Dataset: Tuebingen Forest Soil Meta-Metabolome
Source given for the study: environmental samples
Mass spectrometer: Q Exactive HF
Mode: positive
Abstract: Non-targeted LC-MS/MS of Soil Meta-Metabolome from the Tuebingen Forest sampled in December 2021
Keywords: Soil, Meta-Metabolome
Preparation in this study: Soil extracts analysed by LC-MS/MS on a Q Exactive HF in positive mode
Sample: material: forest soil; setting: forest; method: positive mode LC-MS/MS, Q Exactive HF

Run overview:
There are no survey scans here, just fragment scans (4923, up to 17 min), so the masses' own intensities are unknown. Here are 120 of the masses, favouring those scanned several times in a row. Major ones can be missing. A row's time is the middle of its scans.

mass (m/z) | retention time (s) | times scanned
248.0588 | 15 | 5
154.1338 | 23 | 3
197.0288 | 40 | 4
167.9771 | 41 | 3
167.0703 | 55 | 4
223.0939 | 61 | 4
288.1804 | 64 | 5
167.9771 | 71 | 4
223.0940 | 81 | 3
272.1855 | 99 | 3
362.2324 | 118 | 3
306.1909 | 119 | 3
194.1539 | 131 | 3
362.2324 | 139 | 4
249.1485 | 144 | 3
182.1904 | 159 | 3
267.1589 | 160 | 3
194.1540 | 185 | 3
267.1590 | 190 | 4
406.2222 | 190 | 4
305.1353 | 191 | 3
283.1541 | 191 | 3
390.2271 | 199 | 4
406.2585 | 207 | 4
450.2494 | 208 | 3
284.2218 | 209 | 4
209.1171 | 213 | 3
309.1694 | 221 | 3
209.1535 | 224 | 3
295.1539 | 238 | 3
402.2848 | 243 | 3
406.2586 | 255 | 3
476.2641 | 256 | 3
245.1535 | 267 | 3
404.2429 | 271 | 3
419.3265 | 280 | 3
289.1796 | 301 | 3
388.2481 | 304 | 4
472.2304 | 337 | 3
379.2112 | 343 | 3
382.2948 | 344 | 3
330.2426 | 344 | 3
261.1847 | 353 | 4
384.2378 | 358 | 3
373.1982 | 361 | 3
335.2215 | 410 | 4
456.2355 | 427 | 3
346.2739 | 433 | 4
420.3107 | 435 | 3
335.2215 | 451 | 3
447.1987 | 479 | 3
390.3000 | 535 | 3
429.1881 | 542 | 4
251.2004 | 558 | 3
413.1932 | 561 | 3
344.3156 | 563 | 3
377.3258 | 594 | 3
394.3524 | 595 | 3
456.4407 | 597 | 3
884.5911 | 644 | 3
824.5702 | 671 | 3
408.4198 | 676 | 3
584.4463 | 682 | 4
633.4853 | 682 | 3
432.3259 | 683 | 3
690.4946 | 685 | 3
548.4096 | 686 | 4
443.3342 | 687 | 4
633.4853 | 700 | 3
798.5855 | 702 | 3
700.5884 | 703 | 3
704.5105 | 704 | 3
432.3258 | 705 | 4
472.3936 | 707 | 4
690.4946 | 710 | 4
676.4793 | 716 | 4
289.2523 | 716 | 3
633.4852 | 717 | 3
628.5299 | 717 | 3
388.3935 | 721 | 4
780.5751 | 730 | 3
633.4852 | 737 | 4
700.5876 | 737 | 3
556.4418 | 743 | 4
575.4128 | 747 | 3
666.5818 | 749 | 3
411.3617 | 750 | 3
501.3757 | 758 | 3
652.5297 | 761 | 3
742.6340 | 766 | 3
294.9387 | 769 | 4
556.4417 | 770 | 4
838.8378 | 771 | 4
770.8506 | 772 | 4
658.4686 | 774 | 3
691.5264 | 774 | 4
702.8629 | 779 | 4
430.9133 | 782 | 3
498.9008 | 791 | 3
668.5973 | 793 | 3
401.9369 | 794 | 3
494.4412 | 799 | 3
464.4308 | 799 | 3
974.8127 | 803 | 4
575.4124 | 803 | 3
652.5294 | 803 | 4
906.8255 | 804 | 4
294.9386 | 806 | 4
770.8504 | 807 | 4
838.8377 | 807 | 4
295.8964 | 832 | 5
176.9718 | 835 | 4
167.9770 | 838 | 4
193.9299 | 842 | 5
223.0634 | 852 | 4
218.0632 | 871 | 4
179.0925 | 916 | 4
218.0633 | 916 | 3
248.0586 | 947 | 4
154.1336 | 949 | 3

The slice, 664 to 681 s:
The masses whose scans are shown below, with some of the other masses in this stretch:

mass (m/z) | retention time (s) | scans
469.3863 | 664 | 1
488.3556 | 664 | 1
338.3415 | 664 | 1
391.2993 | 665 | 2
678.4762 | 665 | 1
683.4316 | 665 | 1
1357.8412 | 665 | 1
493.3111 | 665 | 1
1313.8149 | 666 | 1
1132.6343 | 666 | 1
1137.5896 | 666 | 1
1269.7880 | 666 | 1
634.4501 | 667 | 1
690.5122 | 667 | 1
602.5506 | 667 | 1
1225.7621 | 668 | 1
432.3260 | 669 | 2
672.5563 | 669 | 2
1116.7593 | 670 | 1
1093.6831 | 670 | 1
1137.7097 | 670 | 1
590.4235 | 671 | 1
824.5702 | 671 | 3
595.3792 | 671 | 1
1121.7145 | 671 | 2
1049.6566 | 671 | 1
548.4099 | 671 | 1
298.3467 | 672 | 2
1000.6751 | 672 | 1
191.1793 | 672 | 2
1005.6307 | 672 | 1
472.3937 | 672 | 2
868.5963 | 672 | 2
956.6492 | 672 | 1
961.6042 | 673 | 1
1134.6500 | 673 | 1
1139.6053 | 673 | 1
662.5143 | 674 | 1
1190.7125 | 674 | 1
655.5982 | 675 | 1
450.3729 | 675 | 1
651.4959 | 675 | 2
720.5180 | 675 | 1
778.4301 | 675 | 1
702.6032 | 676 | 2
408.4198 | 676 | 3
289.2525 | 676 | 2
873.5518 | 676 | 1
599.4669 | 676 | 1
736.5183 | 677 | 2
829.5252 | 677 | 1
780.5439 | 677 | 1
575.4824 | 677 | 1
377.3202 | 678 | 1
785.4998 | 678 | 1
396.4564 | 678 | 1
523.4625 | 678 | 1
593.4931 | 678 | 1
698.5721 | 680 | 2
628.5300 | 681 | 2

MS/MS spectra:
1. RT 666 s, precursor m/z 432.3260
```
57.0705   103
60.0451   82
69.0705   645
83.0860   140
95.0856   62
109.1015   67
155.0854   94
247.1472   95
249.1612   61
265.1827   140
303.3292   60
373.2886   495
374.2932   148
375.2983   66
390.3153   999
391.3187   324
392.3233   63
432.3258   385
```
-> Ion formula C30H42NO+; adduct and structure open. This ion alone may not settle the call. Confidence 0.92.
Annotated peaks:
  57.0705 C4H9+
  60.0451 C2H6NO+
  69.0705 C5H9+
  83.0860 C6H11+
  95.0856 C7H11+
  109.1015 C8H13+
  155.0854 C12H11+
  265.1827 C19H23N+•
  373.2886 C28H37+
  390.3153 C28H40N+
  432.3258 C30H42NO+ (precursor)

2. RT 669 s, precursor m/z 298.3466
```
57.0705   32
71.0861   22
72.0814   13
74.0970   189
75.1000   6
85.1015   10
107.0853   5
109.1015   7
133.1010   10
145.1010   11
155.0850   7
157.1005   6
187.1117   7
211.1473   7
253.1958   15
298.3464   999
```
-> Ion formula C20H44N+; adduct and structure open. Confidence 1.00. Class: Organonitrogen compounds.
Annotated peaks:
  57.0705 C4H9+
  71.0861 C5H11+
  72.0814 C4H10N+
  74.0970 C4H12N+
  85.1015 C6H13+
  298.3464 C20H44N+ (precursor)

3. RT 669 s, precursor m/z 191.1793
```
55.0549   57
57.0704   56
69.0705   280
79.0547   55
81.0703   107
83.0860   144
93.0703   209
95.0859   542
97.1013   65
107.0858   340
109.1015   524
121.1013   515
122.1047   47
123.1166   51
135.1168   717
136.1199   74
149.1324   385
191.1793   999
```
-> Ion formula C14H23+; adduct and structure open. Confidence 1.00.
Annotated peaks:
  55.0549 C4H7+
  57.0704 C4H9+
  69.0705 C5H9+
  79.0547 C6H7+
  81.0703 C6H9+
  83.0860 C6H11+
  93.0703 C7H9+
  95.0859 C7H11+
  97.1013 C7H13+
  107.0858 C8H11+
  109.1015 C8H13+
  149.1324 C11H17+
  191.1793 C14H23+ (precursor)

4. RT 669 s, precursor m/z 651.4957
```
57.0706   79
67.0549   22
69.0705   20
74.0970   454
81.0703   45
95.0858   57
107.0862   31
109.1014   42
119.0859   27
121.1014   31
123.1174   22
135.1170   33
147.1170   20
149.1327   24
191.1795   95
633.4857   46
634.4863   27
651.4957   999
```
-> Ion formula C40H68NaO5+; adduct and structure open.

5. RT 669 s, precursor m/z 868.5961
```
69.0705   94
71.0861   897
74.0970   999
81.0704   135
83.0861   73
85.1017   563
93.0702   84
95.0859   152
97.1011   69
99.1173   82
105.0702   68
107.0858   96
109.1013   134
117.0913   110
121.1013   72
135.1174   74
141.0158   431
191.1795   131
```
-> Low-mass fragments fit 117.0913 C6H13O2+, 109.1013 C8H13+, 107.0858 C8H11+, 105.0702 C8H9+, 99.1173 C7H15+, 97.1011 C7H13+, 95.0859 C7H11+, 93.0702 C7H9+, 85.1017 C6H13+, 83.0861 C6H11+, 81.0704 C6H9+, 74.0970 C4H12N+, 71.0861 C5H11+. Formula: undetermined. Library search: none.

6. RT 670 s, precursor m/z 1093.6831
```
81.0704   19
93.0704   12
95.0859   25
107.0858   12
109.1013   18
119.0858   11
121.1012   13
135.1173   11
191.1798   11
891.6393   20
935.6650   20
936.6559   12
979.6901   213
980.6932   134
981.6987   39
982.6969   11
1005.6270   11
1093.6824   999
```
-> Low-mass fragments fit 119.0858 C9H11+, 109.1013 C8H13+, 107.0858 C8H11+, 95.0859 C7H11+, 93.0704 C7H9+, 81.0704 C6H9+. Formula: undetermined. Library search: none.

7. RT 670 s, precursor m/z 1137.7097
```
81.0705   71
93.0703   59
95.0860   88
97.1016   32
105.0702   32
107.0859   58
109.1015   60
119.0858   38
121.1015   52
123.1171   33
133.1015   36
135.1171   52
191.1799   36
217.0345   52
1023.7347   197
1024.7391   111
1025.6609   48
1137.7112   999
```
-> Low-mass fragments fit 119.0858 C9H11+, 109.1015 C8H13+, 107.0859 C8H11+, 105.0702 C8H9+, 97.1016 C7H13+, 95.0860 C7H11+, 93.0703 C7H9+. Formula: undetermined. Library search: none.

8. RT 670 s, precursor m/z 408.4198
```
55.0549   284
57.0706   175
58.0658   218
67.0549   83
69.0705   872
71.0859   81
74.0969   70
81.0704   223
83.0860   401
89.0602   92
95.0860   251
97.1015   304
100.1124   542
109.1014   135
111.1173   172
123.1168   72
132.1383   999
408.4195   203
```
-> Best ion formula, uncertain: C27H54NO+. Confidence 0.51.
Annotated peaks:
  55.0549 C4H7+
  57.0706 C4H9+
  58.0658 C3H8N+
  67.0549 C5H7+
  69.0705 C5H9+
  71.0859 C5H11+
  74.0969 C4H12N+
  81.0704 C6H9+
  83.0860 C6H11+
  95.0860 C7H11+
  97.1015 C7H13+
  100.1124 C6H14N+
  109.1014 C8H13+
  111.1173 C8H15+
  132.1383 C7H18NO+
  408.4195 C27H54NO+ (precursor)

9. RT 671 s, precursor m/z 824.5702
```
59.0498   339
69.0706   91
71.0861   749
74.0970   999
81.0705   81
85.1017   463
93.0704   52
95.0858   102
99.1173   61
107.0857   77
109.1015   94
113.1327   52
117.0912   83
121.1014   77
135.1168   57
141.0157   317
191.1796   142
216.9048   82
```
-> Low-mass fragments fit 117.0912 C6H13O2+, 113.1327 C8H17+, 109.1015 C8H13+, 107.0857 C8H11+, 99.1173 C7H15+, 95.0858 C7H11+, 93.0704 C7H9+, 85.1017 C6H13+, 81.0705 C6H9+, 74.0970 C4H12N+, 71.0861 C5H11+. Formula: undetermined. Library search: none.

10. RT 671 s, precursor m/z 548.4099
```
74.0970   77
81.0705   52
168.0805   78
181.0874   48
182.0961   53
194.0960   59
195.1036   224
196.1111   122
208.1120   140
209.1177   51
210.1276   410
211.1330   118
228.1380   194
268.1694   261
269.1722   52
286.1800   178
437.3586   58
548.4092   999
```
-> Low-mass fragments fit 81.0705 C6H9+, 74.0970 C4H12N+. Formula: undetermined. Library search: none.

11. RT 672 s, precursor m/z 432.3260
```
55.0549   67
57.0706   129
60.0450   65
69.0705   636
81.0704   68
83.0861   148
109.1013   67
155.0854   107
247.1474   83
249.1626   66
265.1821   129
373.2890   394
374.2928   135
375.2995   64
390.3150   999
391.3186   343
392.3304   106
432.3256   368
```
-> Ion formula C30H42NO+; adduct and structure open. This ion alone may not settle the call. Confidence 0.91.
Annotated peaks:
  55.0549 C4H7+
  57.0706 C4H9+
  60.0450 C2H6NO+
  69.0705 C5H9+
  81.0704 C6H9+
  83.0861 C6H11+
  109.1013 C8H13+
  155.0854 C12H11+
  265.1821 C19H23N+•
  373.2890 C28H37+
  390.3150 C28H40N+
  432.3256 C30H42NO+ (precursor)

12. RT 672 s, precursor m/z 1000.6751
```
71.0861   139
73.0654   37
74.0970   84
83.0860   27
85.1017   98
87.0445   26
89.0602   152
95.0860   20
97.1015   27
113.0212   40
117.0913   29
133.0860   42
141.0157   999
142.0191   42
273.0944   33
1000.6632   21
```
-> Low-mass fragments fit 89.0602 C4H9O2+, 85.1017 C6H13+, 74.0970 C4H12N+. Commonly read as 89.0602 (polyethylene glycol unit), though other structures fit. Formula: undetermined. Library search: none.

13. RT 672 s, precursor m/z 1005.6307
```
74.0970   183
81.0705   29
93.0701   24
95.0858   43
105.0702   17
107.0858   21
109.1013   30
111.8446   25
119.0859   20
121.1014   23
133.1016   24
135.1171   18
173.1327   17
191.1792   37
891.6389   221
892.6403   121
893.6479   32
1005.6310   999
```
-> Low-mass fragments fit 119.0859 C9H11+, 109.1013 C8H13+, 107.0858 C8H11+, 105.0702 C8H9+, 95.0858 C7H11+, 93.0701 C7H9+. Formula: undetermined. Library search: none.

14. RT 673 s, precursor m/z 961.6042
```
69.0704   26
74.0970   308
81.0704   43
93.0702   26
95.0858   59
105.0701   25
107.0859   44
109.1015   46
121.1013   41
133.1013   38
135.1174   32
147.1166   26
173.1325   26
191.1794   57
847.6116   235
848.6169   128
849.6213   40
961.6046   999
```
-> Low-mass fragments fit 109.1015 C8H13+, 107.0859 C8H11+, 105.0701 C8H9+, 95.0858 C7H11+, 93.0702 C7H9+, 81.0704 C6H9+, 69.0704 C5H9+. Formula: undetermined. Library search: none.

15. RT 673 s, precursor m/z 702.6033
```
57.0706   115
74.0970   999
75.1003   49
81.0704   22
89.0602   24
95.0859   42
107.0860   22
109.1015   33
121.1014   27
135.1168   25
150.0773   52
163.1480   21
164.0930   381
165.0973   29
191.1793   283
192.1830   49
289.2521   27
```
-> Best ion formula, uncertain: C44H80NO5+. Confidence 0.82.
Annotated peaks:
  57.0706 C4H9+
  95.0859 C7H11+
  191.1793 C14H23+

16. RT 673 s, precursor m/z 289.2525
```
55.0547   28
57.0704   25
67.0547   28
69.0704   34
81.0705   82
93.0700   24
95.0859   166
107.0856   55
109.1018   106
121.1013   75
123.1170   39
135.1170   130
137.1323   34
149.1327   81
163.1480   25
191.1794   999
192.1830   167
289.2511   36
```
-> Ion formula C20H33O+; adduct and structure open. Confidence 1.00.
Annotated peaks:
  81.0705 C6H9+
  95.0859 C7H11+
  107.0856 C8H11+
  109.1018 C8H13+
  149.1327 C11H17+
  191.1794 C14H23+
  289.2511 C20H33O+ (precursor)

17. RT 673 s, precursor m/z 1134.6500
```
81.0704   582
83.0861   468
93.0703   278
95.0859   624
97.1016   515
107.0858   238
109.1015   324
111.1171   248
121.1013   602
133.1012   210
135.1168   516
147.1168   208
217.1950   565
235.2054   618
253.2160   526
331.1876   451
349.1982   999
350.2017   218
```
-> Low-mass fragments fit 111.1171 C8H15+, 109.1015 C8H13+, 107.0858 C8H11+, 97.1016 C7H13+, 95.0859 C7H11+, 93.0703 C7H9+, 83.0861 C6H11+, 81.0704 C6H9+. Formula: undetermined. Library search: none.

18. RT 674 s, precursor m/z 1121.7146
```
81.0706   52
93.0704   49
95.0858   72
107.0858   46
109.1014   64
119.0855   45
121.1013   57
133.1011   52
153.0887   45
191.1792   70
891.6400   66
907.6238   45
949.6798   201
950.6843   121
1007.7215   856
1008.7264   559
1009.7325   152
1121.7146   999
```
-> Low-mass fragments fit 119.0855 C9H11+, 109.1014 C8H13+, 107.0858 C8H11+, 95.0858 C7H11+, 93.0704 C7H9+. Formula: undetermined. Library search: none.

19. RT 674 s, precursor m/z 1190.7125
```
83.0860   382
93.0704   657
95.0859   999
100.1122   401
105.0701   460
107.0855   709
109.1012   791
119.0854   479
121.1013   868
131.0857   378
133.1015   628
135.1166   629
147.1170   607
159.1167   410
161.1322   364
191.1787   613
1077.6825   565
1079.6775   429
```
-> Low-mass fragments fit 119.0854 C9H11+, 109.1012 C8H13+, 107.0855 C8H11+, 105.0701 C8H9+, 100.1122 C6H14N+, 95.0859 C7H11+, 93.0704 C7H9+, 83.0860 C6H11+. Formula: undetermined. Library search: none.

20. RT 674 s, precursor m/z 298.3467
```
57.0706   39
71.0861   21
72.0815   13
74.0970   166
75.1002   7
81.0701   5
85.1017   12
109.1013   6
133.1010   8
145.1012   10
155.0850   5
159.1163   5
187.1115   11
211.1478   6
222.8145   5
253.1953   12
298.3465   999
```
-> Ion formula C20H44N+; adduct and structure open. Confidence 1.00. Class: Organonitrogen compounds.
Annotated peaks:
  57.0706 C4H9+
  71.0861 C5H11+
  72.0815 C4H10N+
  74.0970 C4H12N+
  85.1017 C6H13+
  298.3465 C20H44N+ (precursor)

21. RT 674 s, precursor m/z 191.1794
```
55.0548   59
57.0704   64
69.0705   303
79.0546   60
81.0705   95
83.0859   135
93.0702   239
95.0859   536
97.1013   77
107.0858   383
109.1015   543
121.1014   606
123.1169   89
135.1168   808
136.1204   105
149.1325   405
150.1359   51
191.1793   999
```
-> Ion formula C14H23+; adduct and structure open. Confidence 1.00.
Annotated peaks:
  55.0548 C4H7+
  57.0704 C4H9+
  69.0705 C5H9+
  79.0546 C6H7+
  81.0705 C6H9+
  83.0859 C6H11+
  93.0702 C7H9+
  95.0859 C7H11+
  97.1013 C7H13+
  107.0858 C8H11+
  109.1015 C8H13+
  149.1325 C11H17+
  191.1793 C14H23+ (precursor)

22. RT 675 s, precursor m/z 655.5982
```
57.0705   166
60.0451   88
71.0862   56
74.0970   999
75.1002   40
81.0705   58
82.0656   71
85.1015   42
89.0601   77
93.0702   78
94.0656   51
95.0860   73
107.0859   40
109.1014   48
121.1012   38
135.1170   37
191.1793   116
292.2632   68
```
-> Low-mass fragments fit 95.0860 C7H11+, 94.0656 C6H8N+, 93.0702 C7H9+, 89.0601 C4H9O2+, 82.0656 C5H8N+, 74.0970 C4H12N+. Candidate ion formulas, none certain: C39H79N2O5+, score 0.32. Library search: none.

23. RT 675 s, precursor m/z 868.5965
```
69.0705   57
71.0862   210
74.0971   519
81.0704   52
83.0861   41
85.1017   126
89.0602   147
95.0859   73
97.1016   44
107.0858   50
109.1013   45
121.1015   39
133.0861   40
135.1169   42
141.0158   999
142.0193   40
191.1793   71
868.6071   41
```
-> Low-mass fragments fit 95.0859 C7H11+, 89.0602 C4H9O2+, 85.1017 C6H13+, 81.0704 C6H9+. Formula: undetermined. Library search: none.

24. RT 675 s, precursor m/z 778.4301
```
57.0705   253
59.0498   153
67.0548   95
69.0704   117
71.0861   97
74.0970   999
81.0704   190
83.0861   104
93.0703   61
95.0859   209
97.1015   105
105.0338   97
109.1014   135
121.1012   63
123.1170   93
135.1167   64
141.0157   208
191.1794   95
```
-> Low-mass fragments fit 109.1014 C8H13+, 97.1015 C7H13+, 95.0859 C7H11+, 93.0703 C7H9+, 83.0861 C6H11+, 81.0704 C6H9+, 74.0970 C4H12N+, 71.0861 C5H11+, 69.0704 C5H9+. Formula: undetermined. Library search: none.

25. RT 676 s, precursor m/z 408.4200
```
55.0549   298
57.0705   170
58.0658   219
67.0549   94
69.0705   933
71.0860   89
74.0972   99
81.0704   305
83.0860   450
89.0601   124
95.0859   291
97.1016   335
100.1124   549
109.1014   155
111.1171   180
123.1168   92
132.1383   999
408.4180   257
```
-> Best ion formula, uncertain: C27H54NO+. Confidence 0.51.
Annotated peaks:
  55.0549 C4H7+
  57.0705 C4H9+
  58.0658 C3H8N+
  67.0549 C5H7+
  69.0705 C5H9+
  71.0860 C5H11+
  74.0972 C4H12N+
  81.0704 C6H9+
  83.0860 C6H11+
  95.0859 C7H11+
  97.1016 C7H13+
  100.1124 C6H14N+
  109.1014 C8H13+
  111.1171 C8H15+
  132.1383 C7H18NO+
  408.4180 C27H54NO+ (precursor)

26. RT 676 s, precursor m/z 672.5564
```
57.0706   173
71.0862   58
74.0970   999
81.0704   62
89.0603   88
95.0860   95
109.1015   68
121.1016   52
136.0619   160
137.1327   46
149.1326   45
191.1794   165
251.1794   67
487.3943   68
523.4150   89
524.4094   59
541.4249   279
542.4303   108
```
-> Low-mass fragments fit 136.0619 C5H6N5+, 109.1015 C8H13+, 95.0860 C7H11+, 89.0603 C4H9O2+, 81.0704 C6H9+. Commonly read as 136.0619 (protonated adenine), though other structures fit. Formula: undetermined. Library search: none.

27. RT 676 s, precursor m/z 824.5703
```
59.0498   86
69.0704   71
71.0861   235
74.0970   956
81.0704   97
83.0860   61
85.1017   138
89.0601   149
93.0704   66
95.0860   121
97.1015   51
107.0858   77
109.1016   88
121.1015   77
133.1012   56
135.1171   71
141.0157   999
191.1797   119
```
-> Low-mass fragments fit 109.1016 C8H13+, 107.0858 C8H11+, 97.1015 C7H13+, 95.0860 C7H11+, 93.0704 C7H9+, 89.0601 C4H9O2+, 85.1017 C6H13+, 83.0860 C6H11+, 81.0704 C6H9+, 74.0970 C4H12N+, 69.0704 C5H9+. Formula: undetermined. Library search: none.

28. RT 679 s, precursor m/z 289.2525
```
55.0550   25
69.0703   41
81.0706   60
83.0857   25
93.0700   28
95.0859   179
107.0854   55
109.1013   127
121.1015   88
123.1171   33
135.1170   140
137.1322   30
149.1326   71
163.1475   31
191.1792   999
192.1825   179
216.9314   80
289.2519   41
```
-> Ion formula C20H33O+; adduct and structure open. Confidence 1.00.
Annotated peaks:
  69.0703 C5H9+
  81.0706 C6H9+
  95.0859 C7H11+
  107.0854 C8H11+
  109.1013 C8H13+
  149.1326 C11H17+
  191.1792 C14H23+
  289.2519 C20H33O+ (precursor)

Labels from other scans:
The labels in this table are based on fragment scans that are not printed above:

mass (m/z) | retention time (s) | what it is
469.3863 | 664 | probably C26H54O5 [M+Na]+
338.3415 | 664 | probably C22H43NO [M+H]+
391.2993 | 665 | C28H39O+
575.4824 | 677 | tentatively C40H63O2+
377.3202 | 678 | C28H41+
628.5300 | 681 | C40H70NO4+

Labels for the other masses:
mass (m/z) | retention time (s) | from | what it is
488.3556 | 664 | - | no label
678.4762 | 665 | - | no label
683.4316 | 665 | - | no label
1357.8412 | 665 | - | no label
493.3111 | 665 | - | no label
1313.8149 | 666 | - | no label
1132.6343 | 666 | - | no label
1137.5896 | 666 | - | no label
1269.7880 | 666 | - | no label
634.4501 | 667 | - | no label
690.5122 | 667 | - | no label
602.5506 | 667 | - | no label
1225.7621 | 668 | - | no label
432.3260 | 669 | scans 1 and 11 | probably C30H42NO+
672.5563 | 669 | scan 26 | no label
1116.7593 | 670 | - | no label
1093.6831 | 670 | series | likely an ethoxylated polymer, in a series with steps of C2H4O
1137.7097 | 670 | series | likely an ethoxylated polymer, in a series with steps of C2H4O
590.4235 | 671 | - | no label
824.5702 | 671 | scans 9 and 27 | no label
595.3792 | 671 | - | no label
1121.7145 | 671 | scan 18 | no label
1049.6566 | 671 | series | likely an ethoxylated polymer, in a series with steps of C2H4O
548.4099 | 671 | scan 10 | no label
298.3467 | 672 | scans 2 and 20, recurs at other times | C20H44N+ (perhaps background, or a peak's tail)
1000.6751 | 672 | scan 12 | no label
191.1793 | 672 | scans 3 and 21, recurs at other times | C14H23+ (perhaps background, or a peak's tail)
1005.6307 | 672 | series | likely an ethoxylated polymer, in a series with steps of C2H4O
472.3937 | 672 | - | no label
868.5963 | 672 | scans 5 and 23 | no label
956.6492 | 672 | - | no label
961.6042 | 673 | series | likely an ethoxylated polymer, in a series with steps of C2H4O
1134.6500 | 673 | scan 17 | no label
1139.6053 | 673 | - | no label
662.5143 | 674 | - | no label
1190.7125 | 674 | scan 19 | no label
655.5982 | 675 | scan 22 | no label
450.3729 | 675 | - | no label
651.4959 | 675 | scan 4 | probably C40H68NaO5+
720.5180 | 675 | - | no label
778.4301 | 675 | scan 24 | no label
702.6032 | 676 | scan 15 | tentatively C44H80NO5+
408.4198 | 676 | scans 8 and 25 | tentatively C27H54NO+
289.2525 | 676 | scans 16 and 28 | C20H33O+
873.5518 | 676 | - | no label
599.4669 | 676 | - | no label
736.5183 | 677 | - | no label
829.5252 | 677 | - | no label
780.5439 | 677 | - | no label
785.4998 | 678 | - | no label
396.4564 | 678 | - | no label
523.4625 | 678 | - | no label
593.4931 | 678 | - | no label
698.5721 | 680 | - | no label